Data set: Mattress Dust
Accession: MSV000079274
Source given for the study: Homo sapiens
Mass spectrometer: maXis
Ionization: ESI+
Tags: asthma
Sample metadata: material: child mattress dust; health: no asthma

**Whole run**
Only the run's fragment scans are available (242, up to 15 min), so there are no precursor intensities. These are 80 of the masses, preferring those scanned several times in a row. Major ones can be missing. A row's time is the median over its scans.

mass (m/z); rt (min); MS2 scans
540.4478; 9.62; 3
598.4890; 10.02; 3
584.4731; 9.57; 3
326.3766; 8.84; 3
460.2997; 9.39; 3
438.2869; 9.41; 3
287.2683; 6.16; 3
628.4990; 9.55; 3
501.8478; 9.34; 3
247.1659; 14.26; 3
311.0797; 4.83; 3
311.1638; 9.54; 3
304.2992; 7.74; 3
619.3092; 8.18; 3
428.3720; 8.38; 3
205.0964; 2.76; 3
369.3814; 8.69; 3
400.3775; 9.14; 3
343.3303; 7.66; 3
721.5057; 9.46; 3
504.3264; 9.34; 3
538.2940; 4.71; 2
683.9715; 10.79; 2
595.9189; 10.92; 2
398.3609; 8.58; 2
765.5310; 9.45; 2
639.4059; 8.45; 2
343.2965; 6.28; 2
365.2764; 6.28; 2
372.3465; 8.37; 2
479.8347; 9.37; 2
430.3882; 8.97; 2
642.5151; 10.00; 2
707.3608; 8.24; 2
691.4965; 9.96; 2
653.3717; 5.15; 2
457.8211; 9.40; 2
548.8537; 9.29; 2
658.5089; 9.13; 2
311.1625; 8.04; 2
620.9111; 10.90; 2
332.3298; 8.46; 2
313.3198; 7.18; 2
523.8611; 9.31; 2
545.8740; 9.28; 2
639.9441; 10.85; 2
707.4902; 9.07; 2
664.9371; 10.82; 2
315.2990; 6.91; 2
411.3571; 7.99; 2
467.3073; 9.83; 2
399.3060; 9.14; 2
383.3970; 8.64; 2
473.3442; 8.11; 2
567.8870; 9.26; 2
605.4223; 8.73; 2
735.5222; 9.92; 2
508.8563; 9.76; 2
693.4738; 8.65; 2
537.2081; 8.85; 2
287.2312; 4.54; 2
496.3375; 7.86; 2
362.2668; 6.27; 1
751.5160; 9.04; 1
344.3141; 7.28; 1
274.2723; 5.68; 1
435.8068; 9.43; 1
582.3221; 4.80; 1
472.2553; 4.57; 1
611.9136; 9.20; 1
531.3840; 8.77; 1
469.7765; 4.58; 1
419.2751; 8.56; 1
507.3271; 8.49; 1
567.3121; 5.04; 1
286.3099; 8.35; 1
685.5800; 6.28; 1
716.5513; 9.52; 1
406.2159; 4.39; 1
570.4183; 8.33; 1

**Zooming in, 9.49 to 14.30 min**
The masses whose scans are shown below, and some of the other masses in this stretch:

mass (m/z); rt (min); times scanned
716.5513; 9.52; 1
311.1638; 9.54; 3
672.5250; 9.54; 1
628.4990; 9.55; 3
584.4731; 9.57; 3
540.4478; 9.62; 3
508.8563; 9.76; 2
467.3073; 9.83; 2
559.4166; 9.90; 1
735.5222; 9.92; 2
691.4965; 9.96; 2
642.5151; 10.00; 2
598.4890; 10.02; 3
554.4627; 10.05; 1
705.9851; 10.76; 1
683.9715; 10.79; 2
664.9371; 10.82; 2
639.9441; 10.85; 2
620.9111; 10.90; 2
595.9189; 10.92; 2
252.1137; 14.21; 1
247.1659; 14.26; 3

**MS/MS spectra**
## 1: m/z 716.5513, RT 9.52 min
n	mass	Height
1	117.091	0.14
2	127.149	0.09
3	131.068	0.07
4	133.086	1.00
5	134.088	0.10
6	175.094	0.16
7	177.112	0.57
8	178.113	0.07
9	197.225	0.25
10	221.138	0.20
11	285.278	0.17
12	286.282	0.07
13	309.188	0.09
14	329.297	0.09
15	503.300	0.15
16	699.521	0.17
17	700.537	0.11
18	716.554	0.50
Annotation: Likely formula C36H74O12 ([M+NH4]+, ion C36H78NO12+).
Candidates for C36H74O12 [M+NH4]+, with the chance of each: CCCCCCCCCCCCCCOCCOCCOCCOCCOCCOCCOCCOCCOCCOCCOCCO, p=0.43; not listed, p=0.57
Fragment ions: 117.091 C6H13O2+; 127.149 C9H19+; 197.225 C14H29+; 221.138 C10H21O5+; 285.278 C18H37O2+; 699.521 C36H75O12+ loss of NH3; 716.554 C36H78NO12+ (precursor)

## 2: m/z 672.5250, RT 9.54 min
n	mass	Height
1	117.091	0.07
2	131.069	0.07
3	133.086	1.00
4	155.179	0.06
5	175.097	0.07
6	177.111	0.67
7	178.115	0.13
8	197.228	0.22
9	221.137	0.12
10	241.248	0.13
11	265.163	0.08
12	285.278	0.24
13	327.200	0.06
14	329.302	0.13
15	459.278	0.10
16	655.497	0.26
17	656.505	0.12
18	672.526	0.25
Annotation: Tentatively CCCCCCCCCCCCCCOCCOCCOCCOCCOCCOCCOCCOCCOCCOCCO or a related isomer (C34H70O11, [M+NH4]+).
Fragment ions: 117.091 C6H13O2+; 131.069 C6H11O3+; 155.179 C11H23+; 175.097 C8H15O4+; 197.228 C14H29+; 221.137 C10H21O5+; 265.163 C12H25O6+; 285.278 C18H37O2+; 327.200 C14H31O8+; 329.302 C20H41O3+; 459.278 C20H43O11+; 655.497 C34H71O11+ loss of NH3; 672.526 C34H74NO11+ (precursor)

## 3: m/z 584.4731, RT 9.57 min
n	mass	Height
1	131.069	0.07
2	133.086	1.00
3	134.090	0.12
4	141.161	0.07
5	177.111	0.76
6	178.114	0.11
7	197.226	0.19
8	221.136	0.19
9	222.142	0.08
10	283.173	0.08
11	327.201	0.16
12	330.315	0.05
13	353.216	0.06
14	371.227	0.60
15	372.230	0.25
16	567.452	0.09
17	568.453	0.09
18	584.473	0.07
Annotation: Tentative composition C30H66NO9+.
Candidates for C30H62O9 [M+NH4]+, with the chance of each: CCCCCCCCCCCCCCOCCOCCOCCOCCOCCOCCOCCOCCO, p=0.47; not listed, p=0.53
Fragment ions: 131.069 C6H11O3+; 197.226 C14H29+; 221.136 C10H21O5+; 283.173 C12H27O7+; 327.201 C14H31O8+; 371.227 C16H35O9+; 567.452 C30H63O9+ loss of NH3; 584.473 C30H66NO9+ (precursor)

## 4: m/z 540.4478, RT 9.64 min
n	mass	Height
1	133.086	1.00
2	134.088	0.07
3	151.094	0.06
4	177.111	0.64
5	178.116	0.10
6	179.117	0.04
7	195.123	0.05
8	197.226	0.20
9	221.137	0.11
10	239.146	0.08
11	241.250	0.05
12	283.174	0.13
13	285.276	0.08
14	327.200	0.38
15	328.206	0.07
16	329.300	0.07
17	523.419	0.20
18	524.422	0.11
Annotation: Likely formula C28H58O8 ([M+NH4]+, ion C28H62NO8+). Likely class: Organooxygen compounds. This scan alone may not settle the call.
Candidates for C28H58O8 [M+NH4]+, with the chance of each: CCCCCCCCCCCCCCOCCOCCOCCOCCOCCOCCOCCO, p=0.36; not listed, p=0.64
Fragment ions: 195.123 C8H19O5+; 197.226 C14H29+; 241.250 C16H33O+; 283.174 C12H27O7+; 285.276 C18H37O2+; 327.200 C14H31O8+; 523.419 C28H59O8+ loss of NH3

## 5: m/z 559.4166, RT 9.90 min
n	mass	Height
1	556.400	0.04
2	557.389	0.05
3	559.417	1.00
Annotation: Tentative composition C29H60NaO8+. This scan alone may not settle the call.

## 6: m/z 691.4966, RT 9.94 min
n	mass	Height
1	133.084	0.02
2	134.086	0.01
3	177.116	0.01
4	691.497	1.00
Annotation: Tentative composition C35H72NaO11+. Another ion of the same compound would help confirm this.

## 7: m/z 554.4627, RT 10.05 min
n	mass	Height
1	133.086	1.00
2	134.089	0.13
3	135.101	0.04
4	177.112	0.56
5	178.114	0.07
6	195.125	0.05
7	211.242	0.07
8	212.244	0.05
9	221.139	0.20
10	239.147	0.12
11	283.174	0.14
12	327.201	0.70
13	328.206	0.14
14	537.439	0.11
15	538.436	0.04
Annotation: Tentatively CCCCCCCCCCCCCCCOCCOCCOCCOCCOCCOCCOCCO or a related isomer (C29H60O8, [M+NH4]+).
Fragment ions: 135.101 C6H15O3+; 211.242 C15H31+; 239.147 C10H23O6+; 283.174 C12H27O7+; 327.201 C14H31O8+; 537.439 C29H61O8+ loss of NH3; 538.436 C28H60NO8+ loss of CH4

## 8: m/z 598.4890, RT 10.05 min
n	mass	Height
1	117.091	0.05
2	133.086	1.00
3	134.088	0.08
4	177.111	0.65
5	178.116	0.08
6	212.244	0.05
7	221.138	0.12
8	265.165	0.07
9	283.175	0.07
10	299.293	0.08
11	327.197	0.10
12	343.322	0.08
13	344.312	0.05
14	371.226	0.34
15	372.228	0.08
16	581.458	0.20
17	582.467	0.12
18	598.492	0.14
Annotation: Tentatively CCCCCCCCCCCCCCCOCCOCCOCCOCCOCCOCCOCCOCCO or a related isomer (C31H64O9, [M+NH4]+).
Candidates for C31H64O9 [M+NH4]+, with the chance of each: CCCCCCCCCCCCCCCOCCOCCOCCOCCOCCOCCOCCOCCO, p=0.41; not listed, p=0.59
Fragment ions: 117.091 C6H13O2+; 265.165 C12H25O6+; 283.175 C12H27O7+; 299.293 C19H39O2+; 371.226 C16H35O9+; 581.458 C31H65O9+ loss of NH3; 598.492 C31H68NO9+ (precursor)

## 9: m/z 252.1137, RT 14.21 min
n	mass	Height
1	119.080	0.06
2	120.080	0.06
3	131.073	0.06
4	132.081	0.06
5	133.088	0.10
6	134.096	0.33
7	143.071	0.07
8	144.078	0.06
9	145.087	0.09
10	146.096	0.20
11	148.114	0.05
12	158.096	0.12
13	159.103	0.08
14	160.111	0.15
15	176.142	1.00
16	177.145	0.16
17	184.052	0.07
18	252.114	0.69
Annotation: Candidate ion formulas, none certain: C14H19ClNO+, score 0.19.

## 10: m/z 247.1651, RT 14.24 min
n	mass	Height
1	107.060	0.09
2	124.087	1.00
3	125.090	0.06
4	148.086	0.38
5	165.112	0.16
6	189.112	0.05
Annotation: Tentative composition C12H19N6+.
Fragment ions: 107.060 C6H7N2+ loss of C6H12N4; 124.087 C6H10N3+ loss of C6H9N3; 148.086 C8H10N3+ loss of C4H9N3; 165.112 C8H13N4+ loss of C4H6N2; 189.112 C10H13N4+ loss of C2H6N2

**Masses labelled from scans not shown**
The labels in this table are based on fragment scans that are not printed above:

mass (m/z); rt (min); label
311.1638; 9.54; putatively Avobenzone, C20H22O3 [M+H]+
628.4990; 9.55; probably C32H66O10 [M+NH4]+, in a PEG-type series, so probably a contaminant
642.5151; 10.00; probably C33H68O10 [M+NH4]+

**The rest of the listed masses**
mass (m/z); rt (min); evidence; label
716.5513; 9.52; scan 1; probably C36H74O12 [M+NH4]+, in a PEG-type series, so probably a contaminant
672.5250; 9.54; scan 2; tentatively CCCCCCCCCCCCCCOCCOCCOCCOCCOCCOCCOCCOCCOCCOCCO or an isomer, C34H70O11 [M+NH4]+, usually a lab contaminant
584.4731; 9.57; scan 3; tentatively C30H66NO9+, in a PEG-type series, so probably a contaminant
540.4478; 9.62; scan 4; probably C28H58O8 [M+NH4]+, in a PEG-type series, so probably a contaminant
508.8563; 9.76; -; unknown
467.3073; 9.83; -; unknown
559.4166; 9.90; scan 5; tentatively C29H60NaO8+
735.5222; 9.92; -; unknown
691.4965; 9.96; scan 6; tentatively C35H72NaO11+
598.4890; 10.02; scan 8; tentatively CCCCCCCCCCCCCCCOCCOCCOCCOCCOCCOCCOCCOCCO or an isomer, C31H64O9 [M+NH4]+, usually a lab contaminant
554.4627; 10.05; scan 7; tentatively CCCCCCCCCCCCCCCOCCOCCOCCOCCOCCOCCOCCO or an isomer, C29H60O8 [M+NH4]+, usually a lab contaminant
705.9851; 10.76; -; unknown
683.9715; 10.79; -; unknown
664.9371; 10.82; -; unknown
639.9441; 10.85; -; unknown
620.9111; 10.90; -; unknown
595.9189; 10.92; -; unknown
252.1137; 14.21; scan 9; unknown
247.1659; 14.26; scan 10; tentatively C12H19N6+